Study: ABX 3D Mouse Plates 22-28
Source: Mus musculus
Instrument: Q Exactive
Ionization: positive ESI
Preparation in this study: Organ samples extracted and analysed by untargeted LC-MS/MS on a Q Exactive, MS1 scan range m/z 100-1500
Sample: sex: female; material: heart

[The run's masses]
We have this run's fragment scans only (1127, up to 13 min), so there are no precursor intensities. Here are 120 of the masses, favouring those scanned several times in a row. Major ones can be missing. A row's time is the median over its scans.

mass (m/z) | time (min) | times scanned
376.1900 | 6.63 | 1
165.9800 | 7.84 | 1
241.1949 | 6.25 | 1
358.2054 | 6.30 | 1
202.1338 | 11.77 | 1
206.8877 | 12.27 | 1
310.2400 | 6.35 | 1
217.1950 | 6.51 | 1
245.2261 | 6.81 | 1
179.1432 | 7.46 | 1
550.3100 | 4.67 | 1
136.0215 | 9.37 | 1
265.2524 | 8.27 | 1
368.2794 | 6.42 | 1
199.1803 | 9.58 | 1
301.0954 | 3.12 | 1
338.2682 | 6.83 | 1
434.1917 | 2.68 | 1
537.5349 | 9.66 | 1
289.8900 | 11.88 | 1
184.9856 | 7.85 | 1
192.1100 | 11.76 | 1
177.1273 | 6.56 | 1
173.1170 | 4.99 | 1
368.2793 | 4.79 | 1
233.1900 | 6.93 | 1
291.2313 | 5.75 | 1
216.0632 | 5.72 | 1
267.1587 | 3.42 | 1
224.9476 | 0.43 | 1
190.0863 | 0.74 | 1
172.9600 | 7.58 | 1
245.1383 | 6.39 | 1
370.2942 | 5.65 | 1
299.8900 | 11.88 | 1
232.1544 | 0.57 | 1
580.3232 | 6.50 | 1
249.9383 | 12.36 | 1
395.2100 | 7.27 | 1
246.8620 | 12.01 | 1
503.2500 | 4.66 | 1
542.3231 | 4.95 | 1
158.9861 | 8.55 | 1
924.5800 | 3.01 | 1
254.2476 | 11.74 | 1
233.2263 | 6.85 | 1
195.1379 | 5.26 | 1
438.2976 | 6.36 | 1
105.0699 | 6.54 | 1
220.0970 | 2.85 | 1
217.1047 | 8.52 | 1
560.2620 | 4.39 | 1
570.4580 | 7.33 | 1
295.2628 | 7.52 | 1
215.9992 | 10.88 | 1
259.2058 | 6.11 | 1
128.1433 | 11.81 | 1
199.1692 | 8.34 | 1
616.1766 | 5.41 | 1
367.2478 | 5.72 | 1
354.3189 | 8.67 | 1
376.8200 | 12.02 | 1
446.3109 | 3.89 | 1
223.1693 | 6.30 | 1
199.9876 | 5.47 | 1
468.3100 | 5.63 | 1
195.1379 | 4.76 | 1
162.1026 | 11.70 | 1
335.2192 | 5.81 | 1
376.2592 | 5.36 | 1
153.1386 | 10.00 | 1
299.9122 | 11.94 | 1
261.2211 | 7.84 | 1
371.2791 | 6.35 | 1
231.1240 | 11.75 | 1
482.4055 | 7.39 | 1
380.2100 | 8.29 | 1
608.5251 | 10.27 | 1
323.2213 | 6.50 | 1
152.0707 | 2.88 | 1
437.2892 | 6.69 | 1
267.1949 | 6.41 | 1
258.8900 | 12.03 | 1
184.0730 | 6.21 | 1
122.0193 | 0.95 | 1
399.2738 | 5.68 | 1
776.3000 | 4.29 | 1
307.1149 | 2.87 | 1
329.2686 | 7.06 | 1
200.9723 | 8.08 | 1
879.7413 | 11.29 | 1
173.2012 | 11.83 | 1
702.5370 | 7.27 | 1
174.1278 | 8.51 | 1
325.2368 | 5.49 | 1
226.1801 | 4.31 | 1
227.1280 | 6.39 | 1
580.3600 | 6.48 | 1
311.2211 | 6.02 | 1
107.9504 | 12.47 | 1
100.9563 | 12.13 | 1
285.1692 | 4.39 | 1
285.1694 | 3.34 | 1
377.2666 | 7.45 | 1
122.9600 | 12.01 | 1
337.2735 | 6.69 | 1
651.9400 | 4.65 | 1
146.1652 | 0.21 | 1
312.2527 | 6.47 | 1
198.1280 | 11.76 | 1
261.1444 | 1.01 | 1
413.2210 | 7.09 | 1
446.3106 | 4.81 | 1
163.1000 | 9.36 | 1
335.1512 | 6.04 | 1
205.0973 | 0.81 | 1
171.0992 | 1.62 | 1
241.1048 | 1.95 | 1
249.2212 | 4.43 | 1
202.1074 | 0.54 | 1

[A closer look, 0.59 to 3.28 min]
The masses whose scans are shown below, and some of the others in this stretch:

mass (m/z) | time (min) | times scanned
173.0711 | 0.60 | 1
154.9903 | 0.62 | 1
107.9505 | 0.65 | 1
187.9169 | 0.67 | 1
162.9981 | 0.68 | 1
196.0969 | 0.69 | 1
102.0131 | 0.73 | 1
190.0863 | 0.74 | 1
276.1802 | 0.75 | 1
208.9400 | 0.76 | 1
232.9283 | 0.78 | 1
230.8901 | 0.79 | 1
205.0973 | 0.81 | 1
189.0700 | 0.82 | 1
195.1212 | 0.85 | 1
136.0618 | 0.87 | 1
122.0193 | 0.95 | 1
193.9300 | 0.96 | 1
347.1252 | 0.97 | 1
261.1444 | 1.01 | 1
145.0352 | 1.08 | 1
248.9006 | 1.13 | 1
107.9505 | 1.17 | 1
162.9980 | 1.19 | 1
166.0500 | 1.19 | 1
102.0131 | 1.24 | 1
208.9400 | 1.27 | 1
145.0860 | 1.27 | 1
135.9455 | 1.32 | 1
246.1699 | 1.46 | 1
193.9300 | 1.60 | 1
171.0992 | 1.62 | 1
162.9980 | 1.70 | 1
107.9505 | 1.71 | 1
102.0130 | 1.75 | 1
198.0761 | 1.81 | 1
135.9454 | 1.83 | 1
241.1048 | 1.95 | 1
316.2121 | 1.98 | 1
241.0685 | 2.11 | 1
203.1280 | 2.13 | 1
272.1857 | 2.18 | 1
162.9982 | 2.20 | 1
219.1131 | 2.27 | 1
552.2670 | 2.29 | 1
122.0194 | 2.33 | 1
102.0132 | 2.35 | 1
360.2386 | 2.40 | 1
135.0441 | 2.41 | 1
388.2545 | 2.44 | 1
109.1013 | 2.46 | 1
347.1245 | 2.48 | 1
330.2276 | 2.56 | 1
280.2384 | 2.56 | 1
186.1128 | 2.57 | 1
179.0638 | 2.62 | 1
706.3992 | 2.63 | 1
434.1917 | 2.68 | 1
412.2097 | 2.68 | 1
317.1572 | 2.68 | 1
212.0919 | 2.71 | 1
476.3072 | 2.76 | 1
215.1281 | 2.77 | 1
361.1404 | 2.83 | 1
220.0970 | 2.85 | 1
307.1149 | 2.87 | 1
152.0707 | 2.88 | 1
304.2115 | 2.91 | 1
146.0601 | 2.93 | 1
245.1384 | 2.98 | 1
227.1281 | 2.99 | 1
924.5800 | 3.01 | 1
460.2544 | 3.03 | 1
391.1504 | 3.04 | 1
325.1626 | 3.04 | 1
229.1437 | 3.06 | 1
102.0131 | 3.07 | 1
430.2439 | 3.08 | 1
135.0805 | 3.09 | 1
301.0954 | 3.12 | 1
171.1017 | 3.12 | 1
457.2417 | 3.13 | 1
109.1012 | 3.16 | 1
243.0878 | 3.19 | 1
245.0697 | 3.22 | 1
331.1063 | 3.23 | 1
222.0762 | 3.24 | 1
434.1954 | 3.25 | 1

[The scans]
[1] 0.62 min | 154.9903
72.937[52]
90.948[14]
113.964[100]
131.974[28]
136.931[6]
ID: Reads as inorganic or metal-containing ion.

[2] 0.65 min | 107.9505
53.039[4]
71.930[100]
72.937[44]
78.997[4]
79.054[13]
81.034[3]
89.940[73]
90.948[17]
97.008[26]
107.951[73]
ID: Reads as inorganic or metal-containing ion.

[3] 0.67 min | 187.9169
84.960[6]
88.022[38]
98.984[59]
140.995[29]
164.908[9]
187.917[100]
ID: Reads as inorganic or metal-containing ion. This scan alone may not settle the call.

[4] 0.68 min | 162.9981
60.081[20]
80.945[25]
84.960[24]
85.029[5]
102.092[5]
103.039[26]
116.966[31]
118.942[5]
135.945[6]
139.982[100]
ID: Reads as inorganic or metal-containing ion.

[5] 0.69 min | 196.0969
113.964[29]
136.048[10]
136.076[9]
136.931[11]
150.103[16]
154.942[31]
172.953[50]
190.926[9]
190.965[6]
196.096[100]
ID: The ion is C10H14NO3+. This scan alone may not settle the call.

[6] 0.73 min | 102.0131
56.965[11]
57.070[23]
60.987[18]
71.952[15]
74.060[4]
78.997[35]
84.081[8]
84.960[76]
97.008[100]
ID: Reads as inorganic or metal-containing ion.

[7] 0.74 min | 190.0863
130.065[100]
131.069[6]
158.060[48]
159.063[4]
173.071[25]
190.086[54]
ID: Likely formula C11H11NO2 ([M+H]+, ion C11H12NO2+).
Peak formulas, by exact mass:
- 130.065: C9H8N+ (loss of C2H4O2)
- 158.060: C10H8NO+ (loss of CH4O)
- 190.086: precursor

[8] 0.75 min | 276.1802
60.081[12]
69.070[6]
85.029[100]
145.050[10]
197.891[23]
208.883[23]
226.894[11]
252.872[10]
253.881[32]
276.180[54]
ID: Fragments are those of a acylcarnitine. Mass fits CAR 6:0;O, C13H25NO5, as [M+H]+. The places of the oxygens and of any double bond are not determined.
Peak formulas, by exact mass:
- 60.081: C3H10N+
- 69.070: C5H9+
- 85.029: C4H5O2+ (loss of C9H21NO3)
- 145.050: C6H9O4+ (loss of C7H17NO)
- 276.180: precursor

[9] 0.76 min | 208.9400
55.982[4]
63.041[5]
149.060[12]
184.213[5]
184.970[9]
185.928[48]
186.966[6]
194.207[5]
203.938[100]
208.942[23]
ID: Reads as inorganic or metal-containing ion.

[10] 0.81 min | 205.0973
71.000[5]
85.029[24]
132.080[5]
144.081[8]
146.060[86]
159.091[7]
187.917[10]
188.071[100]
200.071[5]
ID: Neutral formula C11H12N2O2 ([M+H]+); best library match Tryptophan, SMILES NC(Cc1c[nH]c2ccccc12)C(=O)O. Could also be O=C(O)CNCc1c[nH]c2ccccc12.
Peak formulas, by exact mass:
- 132.080: C9H10N+ (loss of C2H3NO2)
- 144.081: C10H10N+ (loss of CH3NO2)
- 146.060: C9H8NO+ (loss of C2H5NO)
- 159.091: C10H11N2+ (loss of CH2O2)
- 188.071: C11H10NO2+ (loss of NH3)

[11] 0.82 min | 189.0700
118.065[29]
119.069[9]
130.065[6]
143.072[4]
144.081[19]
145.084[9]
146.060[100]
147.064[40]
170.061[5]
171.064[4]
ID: Formula: undetermined. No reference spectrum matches.

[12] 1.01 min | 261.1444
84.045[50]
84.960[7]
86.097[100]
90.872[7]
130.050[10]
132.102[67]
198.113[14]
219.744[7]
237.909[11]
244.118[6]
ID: Level 2: gamma-Glutamylleucine | C11H20N2O5 | [M+H]+ | OC(=O)C(N)CCC(O)=NC(CC(C)C)C(=O)O A positional isomer or stereoisomer could give the same spectrum.
Peak formulas, by exact mass:
- 84.045: C4H6NO+ (loss of C7H15NO4)
- 86.097: C5H12N+ (loss of C6H9NO5)
- 130.050: C5H8NO3+ (loss of C6H13NO2)
- 132.102: C6H14NO2+ (loss of C5H7NO3)
- 198.113: C10H16NO3+ (loss of CH5NO2)
- 244.118: C11H18NO5+ (loss of NH3)

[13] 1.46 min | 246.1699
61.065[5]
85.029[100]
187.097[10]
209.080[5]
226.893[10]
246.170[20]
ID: The ion is C12H24NO4+.
Peak formulas, by exact mass:
- 61.065: C3H9O+ (loss of C9H15NO3)
- 85.029: C4H5O2+ (loss of C8H19NO2)
- 187.097: C9H15O4+ (loss of C3H9N)
- 246.170: precursor

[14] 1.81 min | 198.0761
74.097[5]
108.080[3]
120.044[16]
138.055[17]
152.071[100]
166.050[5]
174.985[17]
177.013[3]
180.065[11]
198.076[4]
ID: Likely formula C9H11NO4 ([M+H]+, ion C9H12NO4+).
Peak formulas, by exact mass:
- 120.044: C7H6NO+ (loss of C2H6O3)
- 138.055: C7H8NO2+ (loss of C2H4O2)
- 152.071: C8H10NO2+ (loss of CH2O2)
- 166.050: C8H8NO3+ (loss of CH4O)
- 180.065: C9H10NO3+ (loss of H2O)
- 198.076: precursor

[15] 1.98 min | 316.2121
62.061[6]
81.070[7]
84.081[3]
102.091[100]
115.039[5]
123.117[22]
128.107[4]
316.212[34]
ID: Likely formula C16H29NO5 ([M+H]+, ion C16H30NO5+).
Structure candidates for C16H29NO5 [M+H]+, most likely first:
- 11% COC(=O)CCC(=O)OCCN1C(C)(C)CC(O)CC1(C)C
- 3% CC1(C)CC(OC(=O)CCCC(=O)O)CC(C)(C)N1CCO (in silico)
- 3% COC(=O)CCC(=O)OC1CC(C)(C)N(CCO)C(C)(C)C1 (in silico)
- 83% not listed
Peak formulas, by exact mass:
- 62.061: C2H8NO+
- 81.070: C6H9+
- 102.091: C5H12NO+
- 115.039: C5H7O3+
- 123.117: C9H15+ (loss of C7H15NO5)
- 316.212: precursor

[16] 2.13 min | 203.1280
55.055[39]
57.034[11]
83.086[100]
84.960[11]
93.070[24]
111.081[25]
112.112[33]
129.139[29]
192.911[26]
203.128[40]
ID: The ion is C10H19O4+.
Structure candidates, most likely first:
- 11% O=C(CCCCCCO)OCC(O)CO as [M+H-H2O]+ (in silico)
- 4% 2,3-dihydroxypropyl hept-4-enoate, CCC=CCCC(=O)OCC(O)CO as [M+H]+
- 85% not listed
Peak formulas, by exact mass:
- 55.055: C4H7+ (loss of C6H12O4)
- 57.034: C3H5O+ (loss of C7H14O3)
- 83.086: C6H11+ (loss of C4H8O4)
- 93.070: C7H9+
- 111.081: C7H11O+ (loss of C3H8O3)
- 203.128: precursor

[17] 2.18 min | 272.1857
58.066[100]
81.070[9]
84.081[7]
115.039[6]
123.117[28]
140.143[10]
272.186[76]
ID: Likely formula C14H25NO4 ([M+H]+, ion C14H26NO4+).
Structure candidates for C14H25NO4 [M+H]+, most likely first:
- 25% COC(=O)CCC(=O)OC1CC(C)(C)NC(C)(C)C1
- 23% CC1(C)CC(OC(=O)CCCC(=O)O)CC(C)(C)N1
- 4% CC(CC(=O)OC1CC(C)(C)NC(C)(C)C1)C(=O)O
- 48% not listed
Peak formulas, by exact mass:
- 58.066: C3H8N+
- 81.070: C6H9+ (loss of C8H17NO4)
- 84.081: C5H10N+ (loss of C9H16O4)
- 115.039: C5H7O3+ (loss of C9H19NO)
- 123.117: C9H15+ (loss of C5H11NO4)
- 140.143: C9H18N+ (loss of C5H8O4)
- 272.186: precursor

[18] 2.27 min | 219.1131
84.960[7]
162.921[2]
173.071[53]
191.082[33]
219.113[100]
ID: Tentative composition C12H15N2O2+.
Peak formulas, by exact mass:
- 173.071: C10H9N2O+ (loss of C2H6O)
- 191.082: C10H11N2O2+ (loss of C2H4)
- 219.113: precursor

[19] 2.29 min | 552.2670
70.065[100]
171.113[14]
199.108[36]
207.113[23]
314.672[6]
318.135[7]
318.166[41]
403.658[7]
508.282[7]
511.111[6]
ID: Likely formula C25H37N5O9 ([M+H]+, ion C25H38N5O9+). Class: Polypeptides.
Structure candidates for C25H37N5O9 [M+H]+, most likely first:
- 20% CC(O)C(NC(=O)C(NC(=O)C1CCCN1C(=O)C(Cc1ccccc1)NC(=O)C(N)CO)C(C)O)C(=O)O (in silico)
- 80% not listed
Peak formulas, by exact mass:
- 70.065: C4H8N+
- 171.113: C8H15N2O2+
- 199.108: C9H15N2O3+
- 207.113: C11H15N2O2+
- 318.135: C17H20NO5+
- 318.166: C13H24N3O6+

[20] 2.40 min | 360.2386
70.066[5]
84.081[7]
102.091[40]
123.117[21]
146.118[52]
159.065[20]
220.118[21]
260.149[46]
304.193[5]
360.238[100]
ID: Likely formula C18H33NO6 ([M+H]+, ion C18H34NO6+).
Structure candidates for C18H33NO6 [M+H]+, most likely first:
- 13% COC(=O)CCC(=O)OCCOCCN1C(C)(C)CC(O)CC1(C)C (in silico)
- 7% COC(=O)CCC(=O)OC1CC(C)(C)N(OCC(C)(C)O)C(C)(C)C1
- 80% not listed
Peak formulas, by exact mass:
- 70.066: C4H8N+
- 84.081: C5H10N+
- 102.091: C5H12NO+
- 123.117: C9H15+
- 146.118: C7H16NO2+
- 159.065: C7H11O4+
- 220.118: C9H18NO5+ (loss of C9H16O)
- 260.149: C12H22NO5+ (loss of C6H12O)
- 360.238: precursor

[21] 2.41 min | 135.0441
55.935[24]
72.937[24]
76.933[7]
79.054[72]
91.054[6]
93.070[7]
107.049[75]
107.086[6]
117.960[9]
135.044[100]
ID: The ion is C8H7O2+. May be an in-source fragment.
Peak formulas, by exact mass:
- 79.054: C6H7+ (loss of C2O2)
- 91.054: C7H7+ (loss of CO2)
- 107.049: C7H7O+ (loss of CO)

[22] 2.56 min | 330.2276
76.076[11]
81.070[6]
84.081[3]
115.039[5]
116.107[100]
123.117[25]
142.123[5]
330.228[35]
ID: Likely formula C17H31NO5 ([M+H]+, ion C17H32NO5+).
Structure candidates for C17H31NO5 [M+H]+, most likely first:
- 9% COCCN1C(C)(C)CC(OC(=O)CCCC(=O)O)CC1(C)C (in silico)
- 6% COCCN1C(C)(C)CC(OC(=O)CCC(=O)OC)CC1(C)C (in silico)
- 85% not listed
Peak formulas, by exact mass:
- 76.076: C3H10NO+
- 81.070: C6H9+
- 115.039: C5H7O3+
- 116.107: C6H14NO+
- 123.117: C9H15+
- 142.123: C8H16NO+ (loss of C9H16O4)
- 330.228: precursor

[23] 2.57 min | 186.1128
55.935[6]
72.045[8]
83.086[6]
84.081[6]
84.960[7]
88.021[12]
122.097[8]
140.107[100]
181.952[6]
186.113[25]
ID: Likely formula C9H15NO3 ([M+H]+, ion C9H16NO3+).
Peak formulas, by exact mass:
- 72.045: C3H6NO+ (loss of C6H10O2)
- 83.086: C6H11+ (loss of C3H5NO3)
- 84.081: C5H10N+ (loss of C4H6O3)
- 122.097: C8H12N+ (loss of CH2O2 + H2O)
- 140.107: C8H14NO+ (loss of CH2O2)
- 186.113: precursor

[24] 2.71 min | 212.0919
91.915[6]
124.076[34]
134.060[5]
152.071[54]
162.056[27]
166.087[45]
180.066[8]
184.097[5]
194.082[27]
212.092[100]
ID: Likely formula C10H13NO4 ([M+H]+, ion C10H14NO4+).
Peak formulas, by exact mass:
- 124.076: C7H10NO+ (loss of C3H4O3)
- 134.060: C8H8NO+ (loss of C2H6O3)
- 152.071: C8H10NO2+ (loss of C2H4O2)
- 162.056: C9H8NO2+
- 166.087: C9H12NO2+ (loss of CH2O2)
- 180.066: C9H10NO3+ (loss of CH4O)
- 184.097: C9H14NO3+ (loss of CO)
- 194.082: C10H12NO3+ (loss of H2O)
- 212.092: precursor

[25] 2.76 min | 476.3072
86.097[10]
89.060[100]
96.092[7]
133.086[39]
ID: Likely decaethylene glycol, OCCOCCOCCOCCOCCOCCOCCOCCOCCOCCO (C20H42O11, [M+NH4]+).
Structure candidates for C20H42O11 [M+NH4]+, most likely first:
- 89% decaethylene glycol, OCCOCCOCCOCCOCCOCCOCCOCCOCCOCCO
- 11% not listed
Peak formulas, by exact mass:
- 89.060: C4H9O2+
- 133.086: C6H13O3+

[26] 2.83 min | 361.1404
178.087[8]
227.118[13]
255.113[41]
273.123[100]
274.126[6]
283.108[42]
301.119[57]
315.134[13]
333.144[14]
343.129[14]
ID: Likely formula C18H20N2O6 ([M+H]+, ion C18H21N2O6+).
Structure candidates for C18H20N2O6 [M+H]+, most likely first:
- 9% CC1=C(CCC(=O)O)C(=Cc2[nH]c(C=O)c(C)c2CCC(=O)O)NC1=O (in silico)
- 3% Cc1c(-c2[nH]c(C=O)c(CCC(=O)O)c2C)[nH]c(C=O)c1CCC(=O)O (in silico)
- 3% Cc1c(C=O)[nH]c(-c2[nH]c(C=O)c(C)c2CCC(=O)O)c1CCC(=O)O (in silico)
- 85% not listed
Peak formulas, by exact mass:
- 178.087: C10H12NO2+ (loss of C8H9NO4)
- 227.118: C14H15N2O+ (loss of C4H6O5)
- 255.113: C15H15N2O2+ (loss of C3H6O4)
- 273.123: C15H17N2O3+ (loss of C3H4O3)
- 283.108: C16H15N2O3+ (loss of C2H6O3)
- 301.119: C16H17N2O4+ (loss of C2H4O2)
- 315.134: C17H19N2O4+ (loss of CH2O2)
- 333.144: C17H21N2O5+ (loss of CO)
- 343.129: C18H19N2O5+ (loss of H2O)

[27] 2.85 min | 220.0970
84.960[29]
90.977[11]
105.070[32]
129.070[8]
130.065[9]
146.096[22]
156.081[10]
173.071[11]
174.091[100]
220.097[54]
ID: The ion is C12H14NO3+.
Peak formulas, by exact mass:
- 105.070: C8H9+ (loss of C4H5NO3)
- 129.070: C10H9+ (loss of C2H5NO3)
- 130.065: C9H8N+ (loss of C3H6O3)
- 146.096: C10H12N+ (loss of C2H2O3)
- 156.081: C11H10N+ (loss of CH2O2 + H2O)
- 174.091: C11H12NO+ (loss of CH2O2)
- 220.097: precursor

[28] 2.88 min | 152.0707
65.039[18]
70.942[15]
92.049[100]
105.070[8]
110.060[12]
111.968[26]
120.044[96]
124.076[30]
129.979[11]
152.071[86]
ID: The ion is C8H10NO2+.
Peak formulas, by exact mass:
- 65.039: C5H5+ (loss of C3H5NO2)
- 92.049: C6H6N+ (loss of C2H4O2)
- 110.060: C6H8NO+ (loss of C2H2O)
- 120.044: C7H6NO+ (loss of CH4O)
- 124.076: C7H10NO+ (loss of CO)
- 152.071: precursor

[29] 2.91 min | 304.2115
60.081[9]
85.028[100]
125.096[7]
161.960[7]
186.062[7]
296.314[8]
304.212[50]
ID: Lipid: CAR 8:0;O (C15H29NO5, [M+H]+).
Peak formulas, by exact mass:
- 60.081: C3H10N+
- 85.028: C4H5O2+
- 125.096: C8H13O+ (loss of C7H17NO4)
- 304.212: precursor

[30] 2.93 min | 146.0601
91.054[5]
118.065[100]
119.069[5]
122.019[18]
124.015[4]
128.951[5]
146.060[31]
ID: The ion is C9H8NO+. Class: Indoles and derivatives.
Peak formulas, by exact mass:
- 91.054: C7H7+ (loss of C2HNO)
- 118.065: C8H8N+ (loss of CO)
- 146.060: precursor

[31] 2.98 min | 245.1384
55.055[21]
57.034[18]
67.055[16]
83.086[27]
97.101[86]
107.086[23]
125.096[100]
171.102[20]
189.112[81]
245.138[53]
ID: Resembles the [M+H]+ spectrum of Diethyl 2-methyl-3-oxosuccinate (CCOC(=O)C(=O)C(C)C(=O)OCC, m/z 203.0914); the precursor differs by +C3H6. That gives C12H20O5 ([M+H]+). The formula is firmer than the structure.
Peak formulas, by exact mass:
- 55.055: C4H7+ (loss of C8H14O5)
- 57.034: C3H5O+ (loss of C9H16O4)
- 67.055: C5H7+ (loss of C7H14O5)
- 83.086: C6H11+ (loss of C6H10O5)
- 97.101: C7H13+ (loss of C5H8O5)
- 107.086: C8H11+ (loss of C4H10O5)
- 125.096: C8H13O+ (loss of C4H8O4)
- 171.102: C9H15O3+ (loss of C3H6O2)
- 189.112: C9H17O4+ (loss of C3H4O)
- 245.138: precursor

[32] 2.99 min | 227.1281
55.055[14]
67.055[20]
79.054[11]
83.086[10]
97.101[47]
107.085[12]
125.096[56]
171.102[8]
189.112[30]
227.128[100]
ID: Comes out with scan 31, and the two masses fit one molecule, C12H20O5, as [M+H]+ there and [M+H-H2O]+ here. That would make the ion C12H19O4+.
Peak formulas, by exact mass:
- 55.055: C4H7+ (loss of C8H12O4)
- 67.055: C5H7+ (loss of C7H12O4)
- 79.054: C6H7+ (loss of C6H12O4)
- 83.086: C6H11+ (loss of C6H8O4)
- 97.101: C7H13+ (loss of C5H6O4)
- 107.085: C8H11+ (loss of C4H8O4)
- 125.096: C8H13O+ (loss of C4H6O3)
- 171.102: C9H15O3+ (loss of C3H4O)
- 189.112: C9H17O4+ (loss of C3H2)
- 227.128: precursor

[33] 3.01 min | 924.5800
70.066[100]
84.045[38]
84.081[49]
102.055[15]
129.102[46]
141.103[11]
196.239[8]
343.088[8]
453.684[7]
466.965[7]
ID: Low-mass fragments fit 141.103 C7H13N2O+, 129.102 C6H13N2O+, 102.055 C4H8NO2+, 84.081 C5H10N+, 84.045 C4H6NO+, 70.066 C4H8N+. Commonly read as 84.081 (lysine or pipecolate immonium), 84.045 (glutamate or glutamine fragment), 70.066 (proline immonium), though other structures fit. Formula: undetermined. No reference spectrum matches.

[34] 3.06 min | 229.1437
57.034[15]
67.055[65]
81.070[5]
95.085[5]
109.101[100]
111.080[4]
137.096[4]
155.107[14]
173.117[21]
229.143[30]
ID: Likely formula C12H20O4 ([M+H]+, ion C12H21O4+).
Peak formulas, by exact mass:
- 57.034: C3H5O+ (loss of C9H16O3)
- 67.055: C5H7+ (loss of C7H14O4)
- 81.070: C6H9+ (loss of C6H12O4)
- 95.085: C7H11+ (loss of C5H10O4)
- 109.101: C8H13+ (loss of C4H8O4)
- 155.107: C9H15O2+ (loss of C3H6O2)
- 173.117: C9H17O3+ (loss of C3H4O)
- 229.143: precursor

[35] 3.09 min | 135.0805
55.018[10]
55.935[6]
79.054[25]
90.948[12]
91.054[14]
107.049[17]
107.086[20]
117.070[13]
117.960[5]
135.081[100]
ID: The ion is C9H11O+.
Peak formulas, by exact mass:
- 55.018: C3H3O+ (loss of C6H8)
- 79.054: C6H7+ (loss of C3H4O)
- 91.054: C7H7+ (loss of C2H4O)
- 107.049: C7H7O+ (loss of C2H4)
- 107.086: C8H11+ (loss of CO)
- 117.070: C9H9+ (loss of H2O)
- 135.081: precursor

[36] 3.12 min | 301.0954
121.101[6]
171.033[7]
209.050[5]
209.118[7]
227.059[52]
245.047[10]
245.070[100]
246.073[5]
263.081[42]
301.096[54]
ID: Reads as metal adduct ion.

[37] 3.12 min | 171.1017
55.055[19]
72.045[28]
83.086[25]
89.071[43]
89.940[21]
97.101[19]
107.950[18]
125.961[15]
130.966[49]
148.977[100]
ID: The ion is C9H15O3+. Much of the strong signal is not assigned to this ion.

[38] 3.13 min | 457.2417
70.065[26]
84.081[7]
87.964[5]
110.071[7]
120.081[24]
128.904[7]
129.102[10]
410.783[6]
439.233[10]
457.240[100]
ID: Low-mass fragments fit 129.102 C6H13N2O+, 120.081 C8H10N+, 110.071 C5H8N3+, 84.081 C5H10N+, 70.065 C4H8N+. Commonly read as 120.081 (phenylalanine immonium), 110.071 (histidine immonium), 84.081 (lysine or pipecolate immonium), though other structures fit. Candidate ion formulas, none certain: C22H34N4NaO5+ 0.14. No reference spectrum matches.

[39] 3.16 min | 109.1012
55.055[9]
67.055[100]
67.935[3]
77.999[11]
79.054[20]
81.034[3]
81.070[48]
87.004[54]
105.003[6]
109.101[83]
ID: The ion is C8H13+.
Peak formulas, by exact mass:
- 55.055: C4H7+ (loss of C4H6)
- 67.055: C5H7+ (loss of C3H6)
- 79.054: C6H7+ (loss of C2H6)
- 81.070: C6H9+ (loss of C2H4)
- 109.101: precursor

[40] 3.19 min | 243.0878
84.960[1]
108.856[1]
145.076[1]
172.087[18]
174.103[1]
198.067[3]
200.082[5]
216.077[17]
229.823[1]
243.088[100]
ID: [M+H]+ of C12H10N4O2: lumichrome, Cc1cc2nc3[nH]c(=O)[nH]c(=O)c3nc2cc1C.
Structure candidates for C12H10N4O2 [M+H]+, most likely first:
- 94% lumichrome, Cc1cc2nc3[nH]c(=O)[nH]c(=O)c3nc2cc1C
- 6% not listed
Peak formulas, by exact mass:
- 172.087: C10H10N3+ (loss of C2HNO2)
- 198.067: C11H8N3O+ (loss of CH3NO)
- 200.082: C11H10N3O+ (loss of HNCO)
- 216.077: C11H10N3O2+ (loss of HCN)
- 243.088: precursor

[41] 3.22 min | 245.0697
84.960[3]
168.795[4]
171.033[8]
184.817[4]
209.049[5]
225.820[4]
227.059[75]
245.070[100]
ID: Reads as metal adduct ion.

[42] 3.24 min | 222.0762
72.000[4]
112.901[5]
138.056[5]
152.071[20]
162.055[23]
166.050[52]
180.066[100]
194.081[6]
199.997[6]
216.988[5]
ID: Tentative composition C11H12NO4+.
Peak formulas, by exact mass:
- 138.056: C7H8NO2+ (loss of C4H4O2)
- 152.071: C8H10NO2+ (loss of C3H2O2)
- 162.055: C9H8NO2+ (loss of C2H4O2)
- 166.050: C8H8NO3+ (loss of C3H4O)
- 180.066: C9H10NO3+ (loss of C2H2O)
- 194.081: C10H12NO3+ (loss of CO)

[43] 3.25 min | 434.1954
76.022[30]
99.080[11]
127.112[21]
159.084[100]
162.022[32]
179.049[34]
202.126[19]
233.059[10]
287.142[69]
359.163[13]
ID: Likely formula C18H31N3O7S ([M+H]+, ion C18H32N3O7S+).
Structure candidates for C18H31N3O7S [M+H]+, most likely first:
- 21% CCCCCC(=O)CCSCC(NC(=O)CCC(N)C(=O)O)C(=O)NCC(=O)O (in silico)
- 79% not listed
Peak formulas, by exact mass:
- 76.022: C2H6NS+
- 99.080: C6H11O+
- 127.112: C8H15O+
- 159.084: C8H15OS+
- 162.022: C5H8NO3S+
- 202.126: C10H20NOS+
- 287.142: C13H23N2O3S+ (loss of C5H9NO4)
- 359.163: C16H27N2O5S+ (loss of C2H5NO2)

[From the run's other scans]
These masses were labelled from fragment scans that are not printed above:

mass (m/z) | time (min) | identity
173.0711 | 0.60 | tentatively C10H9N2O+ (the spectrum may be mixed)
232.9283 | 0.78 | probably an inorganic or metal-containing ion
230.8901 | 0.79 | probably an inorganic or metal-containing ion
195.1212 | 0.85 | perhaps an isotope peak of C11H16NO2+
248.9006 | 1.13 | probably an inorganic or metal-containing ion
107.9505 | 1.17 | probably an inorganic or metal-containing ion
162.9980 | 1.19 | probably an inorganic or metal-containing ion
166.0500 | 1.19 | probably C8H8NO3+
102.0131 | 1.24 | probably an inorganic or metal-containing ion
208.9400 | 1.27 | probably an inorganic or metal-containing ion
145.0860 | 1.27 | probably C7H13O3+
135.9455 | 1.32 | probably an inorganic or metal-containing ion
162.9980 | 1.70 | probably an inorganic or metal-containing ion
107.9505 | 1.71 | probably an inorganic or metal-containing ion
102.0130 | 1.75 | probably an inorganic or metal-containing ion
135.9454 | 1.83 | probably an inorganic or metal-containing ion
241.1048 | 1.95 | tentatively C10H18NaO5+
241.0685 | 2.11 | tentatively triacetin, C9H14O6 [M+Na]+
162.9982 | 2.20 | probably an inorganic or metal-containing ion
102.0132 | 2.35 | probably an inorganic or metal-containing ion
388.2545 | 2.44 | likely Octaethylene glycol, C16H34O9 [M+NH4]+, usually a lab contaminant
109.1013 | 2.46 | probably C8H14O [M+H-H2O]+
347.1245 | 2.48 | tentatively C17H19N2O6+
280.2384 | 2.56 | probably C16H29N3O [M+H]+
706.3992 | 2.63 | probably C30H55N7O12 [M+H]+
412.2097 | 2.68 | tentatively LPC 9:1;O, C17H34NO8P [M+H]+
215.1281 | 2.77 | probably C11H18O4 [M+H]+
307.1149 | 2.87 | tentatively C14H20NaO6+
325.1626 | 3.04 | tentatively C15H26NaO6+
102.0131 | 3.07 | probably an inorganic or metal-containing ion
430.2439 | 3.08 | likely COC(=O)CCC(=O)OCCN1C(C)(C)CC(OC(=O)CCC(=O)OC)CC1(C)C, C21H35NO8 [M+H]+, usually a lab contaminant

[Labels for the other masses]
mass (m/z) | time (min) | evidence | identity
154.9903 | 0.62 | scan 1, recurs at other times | probably an inorganic or metal-containing ion (perhaps background, or a peak's tail)
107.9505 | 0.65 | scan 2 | probably an inorganic or metal-containing ion
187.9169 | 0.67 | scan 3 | probably an inorganic or metal-containing ion
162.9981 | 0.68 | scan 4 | probably an inorganic or metal-containing ion
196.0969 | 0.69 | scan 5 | probably C10H14NO3+
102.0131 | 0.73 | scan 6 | probably an inorganic or metal-containing ion
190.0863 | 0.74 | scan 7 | probably C11H11NO2 [M+H]+
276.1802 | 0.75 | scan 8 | CAR 6:0;O, C13H25NO5 [M+H]+
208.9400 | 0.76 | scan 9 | probably an inorganic or metal-containing ion
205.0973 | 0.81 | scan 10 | putatively Tryptophan or an isomer, C11H12N2O2 [M+H]+
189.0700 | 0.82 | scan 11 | unassigned
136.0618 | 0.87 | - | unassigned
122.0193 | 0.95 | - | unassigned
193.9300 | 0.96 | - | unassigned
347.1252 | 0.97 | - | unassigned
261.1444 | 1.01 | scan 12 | putatively gamma-Glutamylleucine or an isomer, C11H20N2O5 [M+H]+
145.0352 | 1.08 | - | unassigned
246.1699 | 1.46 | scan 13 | C12H24NO4+
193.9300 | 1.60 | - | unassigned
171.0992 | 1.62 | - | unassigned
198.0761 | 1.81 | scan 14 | probably C9H11NO4 [M+H]+
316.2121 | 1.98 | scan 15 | probably C16H29NO5 [M+H]+
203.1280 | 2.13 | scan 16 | C10H19O4+
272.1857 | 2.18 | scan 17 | probably C14H25NO4 [M+H]+
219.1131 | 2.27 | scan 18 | tentatively C12H15N2O2+
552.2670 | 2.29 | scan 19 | probably C25H37N5O9 [M+H]+
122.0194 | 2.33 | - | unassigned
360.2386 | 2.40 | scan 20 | probably C18H33NO6 [M+H]+
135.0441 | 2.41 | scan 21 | C8H7O2+
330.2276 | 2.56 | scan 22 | probably C17H31NO5 [M+H]+
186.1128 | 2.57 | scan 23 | probably C9H15NO3 [M+H]+
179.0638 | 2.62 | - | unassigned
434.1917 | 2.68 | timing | probably [M+Na]+ of the molecule that gives 412.2097 (tentatively LPC 9:1;O)
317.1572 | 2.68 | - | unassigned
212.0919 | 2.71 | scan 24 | probably C10H13NO4 [M+H]+
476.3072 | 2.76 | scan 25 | likely decaethylene glycol, C20H42O11 [M+NH4]+, usually a lab contaminant
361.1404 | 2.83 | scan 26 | probably C18H20N2O6 [M+H]+
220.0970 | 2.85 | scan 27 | C12H14NO3+
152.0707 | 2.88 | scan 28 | C8H10NO2+
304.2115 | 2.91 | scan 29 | CAR 8:0;O, C15H29NO5 [M+H]+
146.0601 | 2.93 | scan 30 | C9H8NO+
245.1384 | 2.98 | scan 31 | probably C12H20O5 [M+H]+
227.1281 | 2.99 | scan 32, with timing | probably [M+H-H2O]+ of the molecule that gives 245.1384 (C12H20O5)
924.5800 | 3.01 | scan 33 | unassigned
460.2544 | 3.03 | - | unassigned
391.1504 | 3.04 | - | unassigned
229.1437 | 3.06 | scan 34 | probably C12H20O4 [M+H]+
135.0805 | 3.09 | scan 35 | C9H11O+
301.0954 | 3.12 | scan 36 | probably a metal adduct ion
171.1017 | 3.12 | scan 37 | probably C9H15O3+ (the spectrum may be mixed)
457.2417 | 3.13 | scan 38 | unassigned
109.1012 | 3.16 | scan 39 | C8H13+
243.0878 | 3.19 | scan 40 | lumichrome, C12H10N4O2 [M+H]+
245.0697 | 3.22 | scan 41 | probably a metal adduct ion
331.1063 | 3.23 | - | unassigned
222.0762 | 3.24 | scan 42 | tentatively C11H12NO4+
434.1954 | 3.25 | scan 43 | probably C18H31N3O7S [M+H]+

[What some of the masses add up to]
- At 2.68 min, 2 masses probably come from one molecule, tentatively LPC 9:1;O (C17H34NO8P): 412.2097 [M+H]+ and 434.1917 [M+Na]+.
- At 2.98 min, 2 masses probably come from one molecule, C12H20O5: 245.1384 [M+H]+ and 227.1281 [M+H-H2O]+.